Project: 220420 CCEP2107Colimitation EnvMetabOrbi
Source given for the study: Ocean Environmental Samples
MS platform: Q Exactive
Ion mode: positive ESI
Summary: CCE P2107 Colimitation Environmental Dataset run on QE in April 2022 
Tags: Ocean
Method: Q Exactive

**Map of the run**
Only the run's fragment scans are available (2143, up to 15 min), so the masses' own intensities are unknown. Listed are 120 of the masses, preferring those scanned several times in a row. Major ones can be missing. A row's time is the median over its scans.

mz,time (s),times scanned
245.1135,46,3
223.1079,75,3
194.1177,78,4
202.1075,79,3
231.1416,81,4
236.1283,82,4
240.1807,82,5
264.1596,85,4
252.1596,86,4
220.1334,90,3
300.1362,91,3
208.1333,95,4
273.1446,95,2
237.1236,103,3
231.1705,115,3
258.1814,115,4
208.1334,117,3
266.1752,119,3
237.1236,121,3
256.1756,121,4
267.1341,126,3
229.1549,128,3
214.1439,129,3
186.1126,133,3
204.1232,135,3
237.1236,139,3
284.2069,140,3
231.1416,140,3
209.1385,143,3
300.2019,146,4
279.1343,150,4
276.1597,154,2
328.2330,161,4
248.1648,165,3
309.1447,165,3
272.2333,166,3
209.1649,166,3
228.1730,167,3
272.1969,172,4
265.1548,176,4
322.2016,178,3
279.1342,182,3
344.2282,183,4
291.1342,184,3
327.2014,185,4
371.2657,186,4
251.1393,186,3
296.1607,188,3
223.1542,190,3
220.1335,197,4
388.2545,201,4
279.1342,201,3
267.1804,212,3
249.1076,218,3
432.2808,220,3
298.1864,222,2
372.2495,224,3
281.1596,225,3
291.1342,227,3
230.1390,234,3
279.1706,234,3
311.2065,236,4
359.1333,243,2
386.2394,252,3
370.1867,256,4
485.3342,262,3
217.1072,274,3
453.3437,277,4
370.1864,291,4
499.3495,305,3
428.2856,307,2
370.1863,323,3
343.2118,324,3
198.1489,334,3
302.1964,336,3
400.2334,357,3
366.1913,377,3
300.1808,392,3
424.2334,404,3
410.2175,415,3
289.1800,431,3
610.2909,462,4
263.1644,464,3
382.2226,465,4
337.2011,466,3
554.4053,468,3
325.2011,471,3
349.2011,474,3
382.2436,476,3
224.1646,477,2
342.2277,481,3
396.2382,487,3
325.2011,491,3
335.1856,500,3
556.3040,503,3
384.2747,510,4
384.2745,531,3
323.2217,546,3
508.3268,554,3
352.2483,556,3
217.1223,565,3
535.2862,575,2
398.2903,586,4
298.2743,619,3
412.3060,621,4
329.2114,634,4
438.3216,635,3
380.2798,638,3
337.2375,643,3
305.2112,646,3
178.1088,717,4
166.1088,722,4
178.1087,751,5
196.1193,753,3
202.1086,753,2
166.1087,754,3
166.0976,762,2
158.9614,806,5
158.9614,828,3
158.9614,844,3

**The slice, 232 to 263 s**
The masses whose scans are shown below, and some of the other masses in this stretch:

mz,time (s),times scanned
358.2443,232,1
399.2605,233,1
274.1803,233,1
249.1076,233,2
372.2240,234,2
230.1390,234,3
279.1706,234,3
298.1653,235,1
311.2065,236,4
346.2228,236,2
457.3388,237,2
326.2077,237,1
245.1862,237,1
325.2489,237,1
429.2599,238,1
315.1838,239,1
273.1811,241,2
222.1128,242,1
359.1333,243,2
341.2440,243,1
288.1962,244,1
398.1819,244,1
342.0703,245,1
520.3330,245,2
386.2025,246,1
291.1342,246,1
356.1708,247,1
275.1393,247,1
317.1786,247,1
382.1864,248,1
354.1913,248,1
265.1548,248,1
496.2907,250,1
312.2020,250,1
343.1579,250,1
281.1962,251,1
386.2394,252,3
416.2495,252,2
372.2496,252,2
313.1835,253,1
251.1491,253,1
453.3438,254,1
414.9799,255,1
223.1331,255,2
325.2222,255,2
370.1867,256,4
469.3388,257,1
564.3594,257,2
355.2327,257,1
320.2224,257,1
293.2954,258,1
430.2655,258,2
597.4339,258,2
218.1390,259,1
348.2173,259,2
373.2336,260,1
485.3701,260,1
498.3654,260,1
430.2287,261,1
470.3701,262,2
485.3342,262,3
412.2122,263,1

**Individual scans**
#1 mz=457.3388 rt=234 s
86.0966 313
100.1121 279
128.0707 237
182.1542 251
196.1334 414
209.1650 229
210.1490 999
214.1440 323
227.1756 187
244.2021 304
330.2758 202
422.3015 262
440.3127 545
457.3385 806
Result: C23H45N4O5+; most likely C23H44N4O5 as [M+H]+. No structure assigned. (p = 0.87).
Fragment ions:
  86.0966 C5H12N+
  100.1121 C6H14N+
  128.0707 C6H10NO2+
  182.1542 C11H20NO+
  196.1334 C11H18NO2+
  209.1650 C12H21N2O+
  210.1490 C12H20NO2+
  214.1440 C11H20NO3+
  227.1756 C12H23N2O2+
  244.2021 C12H26N3O2+
  330.2758 C17H36N3O3+
  422.3015 C23H40N3O4+ (H2O + NH3 lost)
  440.3127 C23H42N3O5+ (NH3 lost)
  457.3385 C23H45N4O5+ (precursor)

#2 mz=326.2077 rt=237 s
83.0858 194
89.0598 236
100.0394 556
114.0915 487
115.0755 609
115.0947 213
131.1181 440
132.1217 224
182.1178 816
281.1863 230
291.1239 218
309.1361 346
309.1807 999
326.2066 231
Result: The ion is C16H28N3O4+. (p = 0.98). Class: Carboxylic acids and derivatives.
Fragment ions:
  83.0858 C6H11+
  100.0394 C4H6NO2+
  114.0915 C6H12NO+
  115.0755 C6H11O2+
  131.1181 C6H15N2O+
  182.1178 C10H16NO2+
  281.1863 C15H25N2O3+ (CH3NO lost)
  309.1807 C16H25N2O4+ (NH3 lost)
  326.2066 C16H28N3O4+ (precursor)

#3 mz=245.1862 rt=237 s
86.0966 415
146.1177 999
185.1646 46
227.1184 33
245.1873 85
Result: C12H25N2O3+; most likely C12H24N2O3 as [M+H]+. No structure assigned. (p = 0.98). Class: Carboxylic acids and derivatives.
Ranked candidates for C12H24N2O3 [M+H]+:
  COC(=O)C(CC(C)C)NC(=O)C(N)C(C)C 12%
  none of these 88%
Fragment ions:
  86.0966 C5H12N+
  146.1177 C7H16NO2+ (C5H9NO lost)
  185.1646 C10H21N2O+ (C2H4O2 lost)
  245.1873 C12H25N2O3+ (precursor)

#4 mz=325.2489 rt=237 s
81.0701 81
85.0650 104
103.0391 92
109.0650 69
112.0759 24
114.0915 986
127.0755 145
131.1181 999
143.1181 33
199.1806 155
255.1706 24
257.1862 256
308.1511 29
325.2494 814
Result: C18H33N2O3+; most likely C18H32N2O3 as [M+H]+. No structure assigned. (p = 0.85).
Fragment ions:
  81.0701 C6H9+
  85.0650 C5H9O+
  103.0391 C4H7O3+
  109.0650 C7H9O+
  114.0915 C6H12NO+
  127.0755 C7H11O2+
  131.1181 C6H15N2O+
  199.1806 C11H23N2O+
  257.1862 C13H25N2O3+ (C5H8 lost)
  325.2494 C18H33N2O3+ (precursor)

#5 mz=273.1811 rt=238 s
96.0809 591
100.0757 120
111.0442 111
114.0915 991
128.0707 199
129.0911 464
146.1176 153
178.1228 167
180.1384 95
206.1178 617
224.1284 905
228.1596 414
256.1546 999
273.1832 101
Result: C13H25N2O4+; most likely C13H24N2O4 as [M+H]+. No structure assigned. (p = 0.97). Class: Fatty Acyls.
Ranked candidates for C13H24N2O4 [M+H]+:
  COC(=O)CCCCCNC(=O)CCCCC(N)=O (in silico) 19%
  none of these 81%
Fragment ions:
  96.0809 C6H10N+
  100.0757 C5H10NO+
  111.0442 C6H7O2+
  114.0915 C6H12NO+
  128.0707 C6H10NO2+
  129.0911 C7H13O2+
  146.1176 C7H16NO2+
  178.1228 C11H16NO+
  180.1384 C11H18NO+ (C2H7NO3 lost)
  206.1178 C12H16NO2+
  224.1284 C12H18NO3+
  228.1596 C12H22NO3+ (CH3NO lost)
  256.1546 C13H22NO4+ (NH3 lost)
  273.1832 C13H25N2O4+ (precursor)

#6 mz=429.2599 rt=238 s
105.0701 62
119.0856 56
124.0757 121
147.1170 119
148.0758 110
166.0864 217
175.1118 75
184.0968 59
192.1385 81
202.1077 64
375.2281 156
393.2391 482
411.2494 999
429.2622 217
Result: C21H37N2O7+; most likely C21H36N2O7 as [M+H]+. No structure assigned. (p = 0.98).
Fragment ions:
  105.0701 C8H9+
  119.0856 C9H11+
  124.0757 C7H10NO+
  147.1170 C11H15+
  148.0758 C9H10NO+
  166.0864 C9H12NO2+
  175.1118 C12H15O+
  184.0968 C9H14NO3+
  192.1385 C12H18NO+
  202.1077 C9H16NO4+
  375.2281 C21H31N2O4+ (3 H2O lost)
  393.2391 C21H33N2O5+ (2 H2O lost)
  411.2494 C21H35N2O6+ (H2O lost)
  429.2622 C21H37N2O7+ (precursor)

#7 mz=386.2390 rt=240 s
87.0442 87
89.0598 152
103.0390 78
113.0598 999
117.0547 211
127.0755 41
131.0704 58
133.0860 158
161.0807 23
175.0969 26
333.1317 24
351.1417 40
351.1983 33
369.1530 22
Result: C16H36NO9+; most likely C16H32O9 as [M+NH4]+. No structure assigned. (p = 0.94).
Fragment ions:
  87.0442 C4H7O2+
  89.0598 C4H9O2+
  103.0390 C4H7O3+
  113.0598 C6H9O2+
  117.0547 C5H9O3+
  127.0755 C7H11O2+
  131.0704 C6H11O3+

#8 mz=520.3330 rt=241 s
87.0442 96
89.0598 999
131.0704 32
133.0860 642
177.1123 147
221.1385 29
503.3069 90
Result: C22H46O12, seen as [M+NH4]+. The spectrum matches undecaethylene glycol, C(CO)OCCOCCOCCOCCOCCOCCOCCOCCOCCOCCO (MSI level 2). Class: Organic oxygen compounds / Organooxygen compounds.
Fragment ions:
  87.0442 C4H7O2+
  89.0598 C4H9O2+
  131.0704 C6H11O3+
  177.1123 C8H17O4+
  221.1385 C10H21O5+
  503.3069 C22H47O12+ (NH3 lost)

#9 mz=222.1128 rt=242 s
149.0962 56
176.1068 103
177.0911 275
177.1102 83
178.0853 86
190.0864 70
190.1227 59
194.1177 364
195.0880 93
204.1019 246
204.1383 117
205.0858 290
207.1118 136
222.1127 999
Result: The ion is C12H16NO3+. (p = 1.00).
Fragment ions:
  149.0962 C10H13O+ (C2H3NO2 lost)
  176.1068 C11H14NO+ (CH2O2 lost)
  177.0911 C11H13O2+ (CH3NO lost)
  190.0864 C11H12NO2+ (CH4O lost)
  194.1177 C11H16NO2+ (CO lost)
  204.1019 C12H14NO2+ (H2O lost)
  205.0858 C12H13O3+ (NH3 lost)
  222.1127 C12H16NO3+ (precursor)

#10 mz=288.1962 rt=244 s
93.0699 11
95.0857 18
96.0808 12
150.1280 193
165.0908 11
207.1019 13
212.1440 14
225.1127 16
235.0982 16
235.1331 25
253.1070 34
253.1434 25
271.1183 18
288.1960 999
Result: The ion is C18H26NO2+. (p = 0.98).
Fragment ions:
  93.0699 C7H9+
  95.0857 C7H11+
  96.0808 C6H10N+
  150.1280 C10H16N+
  165.0908 C10H13O2+
  212.1440 C15H18N+ (C3H8O2 lost)
  288.1960 C18H26NO2+ (precursor)

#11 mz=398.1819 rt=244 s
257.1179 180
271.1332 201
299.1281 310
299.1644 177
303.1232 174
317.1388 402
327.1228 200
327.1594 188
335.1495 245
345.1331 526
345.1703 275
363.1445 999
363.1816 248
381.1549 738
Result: C19H28NO8+; most likely C19H24O8 as [M+NH4]+. No structure assigned. (p = 0.97).
Fragment ions:
  257.1179 C16H17O3+
  271.1332 C17H19O3+
  299.1281 C18H19O4+
  303.1232 C17H19O5+
  317.1388 C18H21O5+
  327.1228 C19H19O5+
  335.1495 C18H23O6+ (CH5NO2 lost)
  345.1331 C19H21O6+ (2 H2O + NH3 lost)
  363.1445 C19H23O7+ (H2O + NH3 lost)
  381.1549 C19H25O8+ (NH3 lost)

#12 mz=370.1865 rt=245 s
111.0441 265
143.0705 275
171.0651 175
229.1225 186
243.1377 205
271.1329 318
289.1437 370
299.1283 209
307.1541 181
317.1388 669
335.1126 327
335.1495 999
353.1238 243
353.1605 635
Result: C18H28NO7+; most likely C18H24O7 as [M+NH4]+. No structure assigned. (p = 0.98).
Fragment ions:
  111.0441 C6H7O2+
  143.0705 C7H11O3+
  171.0651 C8H11O4+
  229.1225 C15H17O2+
  243.1377 C16H19O2+
  271.1329 C17H19O3+
  289.1437 C17H21O4+
  299.1283 C18H19O4+
  307.1541 C17H23O5+ (CH5NO2 lost)
  317.1388 C18H21O5+ (2 H2O + NH3 lost)
  335.1495 C18H23O6+ (H2O + NH3 lost)
  353.1605 C18H25O7+ (NH3 lost)

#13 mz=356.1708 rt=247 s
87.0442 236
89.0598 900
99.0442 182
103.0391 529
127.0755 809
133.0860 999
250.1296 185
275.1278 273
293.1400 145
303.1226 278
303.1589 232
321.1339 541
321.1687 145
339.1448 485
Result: C17H26NO7+; most likely C17H22O7 as [M+NH4]+. No structure assigned. (p = 0.94).
Fragment ions:
  87.0442 C4H7O2+
  89.0598 C4H9O2+
  99.0442 C5H7O2+
  103.0391 C4H7O3+
  127.0755 C7H11O2+
  250.1296 C10H20NO6+
  275.1278 C16H19O4+
  303.1226 C17H19O5+ (2 H2O + NH3 lost)
  321.1339 C17H21O6+ (H2O + NH3 lost)
  339.1448 C17H23O7+ (NH3 lost)

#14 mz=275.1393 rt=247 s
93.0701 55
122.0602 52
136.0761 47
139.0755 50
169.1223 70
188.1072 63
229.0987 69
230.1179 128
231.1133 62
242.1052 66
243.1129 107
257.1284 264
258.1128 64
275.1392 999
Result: The ion is C15H19N2O3+. (p = 0.90).
Fragment ions:
  93.0701 C7H9+
  122.0602 C7H8NO+
  136.0761 C8H10NO+
  139.0755 C8H11O2+
  188.1072 C12H14NO+ (C3H5NO2 lost)
  230.1179 C14H16NO2+ (CH3NO lost)
  231.1133 C13H15N2O2+ (C2H4O lost)
  242.1052 C14H14N2O2+•
  243.1129 C14H15N2O2+ (CH4O lost)
  257.1284 C15H17N2O2+ (H2O lost)
  258.1128 C15H16NO3+ (NH3 lost)
  275.1392 C15H19N2O3+ (precursor)

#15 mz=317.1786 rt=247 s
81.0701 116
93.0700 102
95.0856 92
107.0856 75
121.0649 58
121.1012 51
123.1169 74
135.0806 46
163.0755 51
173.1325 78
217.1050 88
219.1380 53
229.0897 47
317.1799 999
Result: Tentative composition C16H29O4S+. This ion alone may not settle the call. (p = 0.51).
Fragment ions:
  81.0701 C6H9+
  93.0700 C7H9+
  95.0856 C7H11+
  107.0856 C8H11+
  121.0649 C8H9O+
  123.1169 C9H15+
  135.0806 C9H11O+
  163.0755 C10H11O2+
  173.1325 C13H17+
  217.1050 C14H17S+
  219.1380 C14H19O2+
  229.0897 C11H17O3S+ (C5H12O lost)
  317.1799 C16H29O4S+ (precursor)

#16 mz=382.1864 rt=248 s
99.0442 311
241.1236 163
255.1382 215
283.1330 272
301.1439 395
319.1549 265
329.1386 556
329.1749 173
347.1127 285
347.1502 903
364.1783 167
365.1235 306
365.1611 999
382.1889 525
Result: Precursor loses NH3 to 365.1611, H2O + NH3 to 347.1502. Small ions: 99.0442 C5H7O2+.

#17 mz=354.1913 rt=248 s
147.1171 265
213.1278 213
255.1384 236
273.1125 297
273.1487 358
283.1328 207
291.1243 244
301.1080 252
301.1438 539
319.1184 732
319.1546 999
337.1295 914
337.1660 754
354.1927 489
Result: C18H28NO6+; most likely C18H24O6 as [M+NH4]+. No structure assigned. (p = 0.94).
Fragment ions:
  147.1171 C11H15+
  213.1278 C15H17O+
  255.1384 C17H19O2+
  273.1125 C16H17O4+
  273.1487 C17H21O3+
  283.1328 C18H19O3+
  301.1438 C18H21O4+ (2 H2O + NH3 lost)
  319.1546 C18H23O5+ (H2O + NH3 lost)
  354.1927 C18H28NO6+ (precursor)

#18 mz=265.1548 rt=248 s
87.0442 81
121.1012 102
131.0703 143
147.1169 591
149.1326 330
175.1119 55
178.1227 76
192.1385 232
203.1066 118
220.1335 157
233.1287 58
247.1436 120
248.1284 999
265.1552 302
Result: The ion is C14H21N2O3+. (p = 0.99).
Fragment ions:
  87.0442 C4H7O2+
  131.0703 C6H11O3+
  147.1169 C11H15+
  149.1326 C11H17+
  175.1119 C12H15O+ (C2H6N2O2 lost)
  178.1227 C11H16NO+ (C3H5NO2 lost)
  192.1385 C12H18NO+ (C2H3NO2 lost)
  203.1066 C13H15O2+ (CH6N2O lost)
  220.1335 C13H18NO2+ (CH3NO lost)
  233.1287 C13H17N2O2+ (CH4O lost)
  247.1436 C14H19N2O2+ (H2O lost)
  248.1284 C14H18NO3+ (NH3 lost)
  265.1552 C14H21N2O3+ (precursor)

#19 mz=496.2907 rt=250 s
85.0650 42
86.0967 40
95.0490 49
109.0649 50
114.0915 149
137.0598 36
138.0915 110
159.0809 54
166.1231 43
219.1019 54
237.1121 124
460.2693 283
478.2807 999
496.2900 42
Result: The ion is C26H42NO8+. (p = 1.00).
Fragment ions:
  85.0650 C5H9O+
  86.0967 C5H12N+
  95.0490 C6H7O+
  109.0649 C7H9O+
  114.0915 C6H12NO+
  138.0915 C8H12NO+
  159.0809 C11H11O+
  166.1231 C10H16NO+
  219.1019 C13H15O3+
  237.1121 C13H17O4+
  460.2693 C26H38NO6+ (2 H2O lost)
  478.2807 C26H40NO7+ (H2O lost)
  496.2900 C26H42NO8+ (precursor)

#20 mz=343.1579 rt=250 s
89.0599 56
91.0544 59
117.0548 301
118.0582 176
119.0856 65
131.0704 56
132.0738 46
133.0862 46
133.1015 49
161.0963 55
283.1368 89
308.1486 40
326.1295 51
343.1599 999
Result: C16H24NO7+; most likely C16H20O7 as [M+NH4]+. No structure assigned. The selected precursor is its M+1 isotope peak. (p = 0.83)

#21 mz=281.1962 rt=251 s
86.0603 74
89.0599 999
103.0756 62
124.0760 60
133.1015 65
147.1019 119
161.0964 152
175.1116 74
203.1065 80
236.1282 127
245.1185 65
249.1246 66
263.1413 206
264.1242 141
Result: C13H29O6+; most likely C13H28O6 as [M+H]+. No structure assigned. (p = 0.95).
Fragment ions:
  89.0599 C4H9O2+
  103.0756 C5H11O2+
  147.1019 C7H15O3+

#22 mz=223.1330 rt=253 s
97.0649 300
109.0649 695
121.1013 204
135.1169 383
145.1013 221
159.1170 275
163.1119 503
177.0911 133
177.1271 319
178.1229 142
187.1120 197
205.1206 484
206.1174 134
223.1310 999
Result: Precursor loses 2 H2O to 187.1120, CH2O2 to 177.1271, C2H4O2 to 163.1119, CH2O2 + H2O to 159.1170. Small ions: 163.1119 C11H15O+, 159.1170 C12H15+, 135.1169 C10H15+, 109.0649 C7H9O+, 97.0649 C6H9O+.

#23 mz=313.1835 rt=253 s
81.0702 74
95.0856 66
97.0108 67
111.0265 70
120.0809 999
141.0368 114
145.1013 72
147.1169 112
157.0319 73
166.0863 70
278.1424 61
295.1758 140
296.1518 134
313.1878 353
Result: Small ions: 147.1169 C11H15+, 95.0856 C7H11+, 81.0702 C6H9+.

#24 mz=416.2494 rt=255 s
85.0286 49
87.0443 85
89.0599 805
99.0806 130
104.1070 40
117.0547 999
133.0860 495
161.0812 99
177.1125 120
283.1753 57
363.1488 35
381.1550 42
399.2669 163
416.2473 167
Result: Tentatively COC(=O)COCCOCCOCCOCCOCCOCCOCCO or a related isomer (C17H34O10, [M+NH4]+). (p = 0.52). Class: Carboxylic acids and derivatives.
Ranked candidates for C17H34O10 [M+NH4]+:
  COC(=O)COCCOCCOCCOCCOCCOCCOCCO 38%
  none of these 62%
Fragment ions:
  85.0286 C4H5O2+
  87.0443 C4H7O2+
  89.0599 C4H9O2+
  99.0806 C6H11O+
  117.0547 C5H9O3+
  161.0812 C7H13O4+
  177.1125 C8H17O4+
  283.1753 C12H27O7+
  416.2473 C17H38NO10+ (precursor)

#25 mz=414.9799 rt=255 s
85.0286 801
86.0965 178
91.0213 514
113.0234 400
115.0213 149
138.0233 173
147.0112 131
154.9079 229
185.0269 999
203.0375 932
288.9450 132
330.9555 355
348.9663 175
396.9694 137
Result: Precursor loses H2O to 396.9694. Small ions: 113.0234 C5H5O3+, 86.0965 C5H12N+, 85.0286 C4H5O2+.

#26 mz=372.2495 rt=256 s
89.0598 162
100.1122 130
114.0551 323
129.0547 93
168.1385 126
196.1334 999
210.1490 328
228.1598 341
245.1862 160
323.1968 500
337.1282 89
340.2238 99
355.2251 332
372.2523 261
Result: The ion is C18H34N3O5+. (p = 0.99).
Fragment ions:
  100.1122 C6H14N+
  114.0551 C5H8NO2+
  129.0547 C6H9O3+
  168.1385 C10H18NO+
  196.1334 C11H18NO2+
  210.1490 C12H20NO2+
  228.1598 C12H22NO3+
  245.1862 C12H25N2O3+
  323.1968 C17H27N2O4+
  340.2238 C17H30N3O4+ (CH4O lost)
  372.2523 C18H34N3O5+ (precursor)

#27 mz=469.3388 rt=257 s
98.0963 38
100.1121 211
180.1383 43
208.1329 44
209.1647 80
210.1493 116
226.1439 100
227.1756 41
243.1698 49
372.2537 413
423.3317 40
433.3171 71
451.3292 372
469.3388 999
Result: C24H45N4O5+; most likely C24H44N4O5 as [M+H]+. No structure assigned. (p = 0.89).
Ranked candidates for C24H44N4O5 [M+H]+:
  O=C1CCCCC(=O)NCCCC(O)CCNC(=O)CCCCC(=O)NCCCCCCN1 (in silico) 4%
  O=C1CCCCC(=O)NCCCCC(O)CNC(=O)CCCCC(=O)NCCCCCCN1 (in silico) 3%
  O=C1CCCCC(=O)NCCCCCCNC(=O)C(O)CCCC(=O)NCCCCCCN1 (in silico) 3%
  none of these 90%
Fragment ions:
  98.0963 C6H12N+
  100.1121 C6H14N+
  180.1383 C11H18NO+
  208.1329 C12H18NO2+
  209.1647 C12H21N2O+
  210.1493 C12H20NO2+
  226.1439 C12H20NO3+
  227.1756 C12H23N2O2+
  243.1698 C12H23N2O3+
  372.2537 C23H34NO3+
  433.3171 C24H41N4O3+ (2 H2O lost)
  451.3292 C24H43N4O4+ (H2O lost)
  469.3388 C24H45N4O5+ (precursor)

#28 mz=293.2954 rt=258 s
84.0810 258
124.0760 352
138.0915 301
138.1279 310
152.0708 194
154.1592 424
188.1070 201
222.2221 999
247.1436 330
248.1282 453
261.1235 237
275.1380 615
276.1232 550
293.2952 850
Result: Tentative composition C19H37N2+. This scan alone may not settle the call.

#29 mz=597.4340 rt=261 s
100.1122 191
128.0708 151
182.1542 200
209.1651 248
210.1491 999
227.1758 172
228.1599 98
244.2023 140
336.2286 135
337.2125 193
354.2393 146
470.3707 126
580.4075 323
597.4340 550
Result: C30H57N6O6+; most likely C30H56N6O6 as [M+H]+. No structure assigned. (p = 0.95). Class: Fatty Acyls.
Ranked candidates for C30H56N6O6 [M+H]+:
  NC(=O)CCCCC(=O)NCCCCCCNC(=O)CCCCC(=O)NCCCCCCNC(=O)CCCCC(N)=O (in silico) 14%
  none of these 86%
Fragment ions:
  100.1122 C6H14N+
  128.0708 C6H10NO2+
  182.1542 C11H20NO+
  209.1651 C12H21N2O+
  210.1491 C12H20NO2+
  227.1758 C12H23N2O2+
  228.1599 C12H22NO3+
  244.2023 C12H26N3O2+
  336.2286 C18H30N3O3+
  337.2125 C18H29N2O4+
  354.2393 C18H32N3O4+
  470.3707 C24H48N5O4+
  580.4075 C30H54N5O6+ (NH3 lost)
  597.4340 C30H57N6O6+ (precursor)

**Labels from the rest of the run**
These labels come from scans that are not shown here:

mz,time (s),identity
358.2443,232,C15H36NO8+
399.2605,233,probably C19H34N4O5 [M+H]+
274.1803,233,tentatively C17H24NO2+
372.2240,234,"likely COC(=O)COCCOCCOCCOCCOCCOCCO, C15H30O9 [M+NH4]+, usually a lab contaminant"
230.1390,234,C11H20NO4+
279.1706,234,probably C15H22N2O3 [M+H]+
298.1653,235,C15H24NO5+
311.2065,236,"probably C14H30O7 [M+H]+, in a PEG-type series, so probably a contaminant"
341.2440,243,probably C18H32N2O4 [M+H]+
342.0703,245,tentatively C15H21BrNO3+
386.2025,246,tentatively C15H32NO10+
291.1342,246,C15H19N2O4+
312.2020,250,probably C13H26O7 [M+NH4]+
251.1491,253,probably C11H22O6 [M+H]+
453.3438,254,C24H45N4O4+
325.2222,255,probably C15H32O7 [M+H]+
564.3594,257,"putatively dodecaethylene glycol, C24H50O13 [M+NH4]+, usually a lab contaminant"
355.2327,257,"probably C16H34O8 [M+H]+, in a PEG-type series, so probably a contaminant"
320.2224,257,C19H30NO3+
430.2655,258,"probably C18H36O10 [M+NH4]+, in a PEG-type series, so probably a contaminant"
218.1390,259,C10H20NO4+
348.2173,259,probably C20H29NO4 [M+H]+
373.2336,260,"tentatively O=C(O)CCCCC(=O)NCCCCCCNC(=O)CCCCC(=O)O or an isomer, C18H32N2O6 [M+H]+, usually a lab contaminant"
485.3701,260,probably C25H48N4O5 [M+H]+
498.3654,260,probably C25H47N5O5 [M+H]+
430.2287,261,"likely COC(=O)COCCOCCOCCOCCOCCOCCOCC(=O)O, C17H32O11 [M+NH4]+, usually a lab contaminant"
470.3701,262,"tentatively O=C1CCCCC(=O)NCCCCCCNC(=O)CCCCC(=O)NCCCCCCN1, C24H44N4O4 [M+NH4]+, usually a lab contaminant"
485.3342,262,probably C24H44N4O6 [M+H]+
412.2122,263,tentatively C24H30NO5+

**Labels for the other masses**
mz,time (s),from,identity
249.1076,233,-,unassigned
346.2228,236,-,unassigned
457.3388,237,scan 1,probably C23H44N4O5 [M+H]+
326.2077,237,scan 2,C16H28N3O4+
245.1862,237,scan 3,probably C12H24N2O3 [M+H]+
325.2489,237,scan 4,probably C18H32N2O3 [M+H]+
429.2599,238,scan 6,probably C21H36N2O7 [M+H]+
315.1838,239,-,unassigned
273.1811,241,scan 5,probably C13H24N2O4 [M+H]+
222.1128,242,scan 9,C12H16NO3+
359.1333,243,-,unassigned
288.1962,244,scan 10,C18H26NO2+
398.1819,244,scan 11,probably C19H24O8 [M+NH4]+
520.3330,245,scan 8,"putatively undecaethylene glycol, C22H46O12 [M+NH4]+, usually a lab contaminant"
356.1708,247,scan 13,probably C17H22O7 [M+NH4]+
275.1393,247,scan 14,C15H19N2O3+
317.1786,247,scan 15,tentatively C16H29O4S+
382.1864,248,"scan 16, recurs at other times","unassigned (perhaps background, or a peak's tail)"
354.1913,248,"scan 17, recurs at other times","probably C18H24O6 [M+NH4]+ (perhaps background, or a peak's tail)"
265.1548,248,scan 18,C14H21N2O3+
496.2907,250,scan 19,C26H42NO8+
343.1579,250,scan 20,perhaps an isotope peak of C16H24NO7+
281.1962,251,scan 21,probably C13H28O6 [M+H]+
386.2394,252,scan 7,"probably C16H32O9 [M+NH4]+, in a PEG-type series, so probably a contaminant"
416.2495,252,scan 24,"tentatively COC(=O)COCCOCCOCCOCCOCCOCCOCCO or an isomer, C17H34O10 [M+NH4]+, usually a lab contaminant"
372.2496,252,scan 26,C18H34N3O5+
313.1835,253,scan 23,unassigned
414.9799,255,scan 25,unassigned
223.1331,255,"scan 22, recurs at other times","unassigned (perhaps background, or a peak's tail)"
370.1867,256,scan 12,probably C18H24O7 [M+NH4]+
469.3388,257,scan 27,probably C24H44N4O5 [M+H]+
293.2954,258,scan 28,tentatively C19H37N2+
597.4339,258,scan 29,probably C30H56N6O6 [M+H]+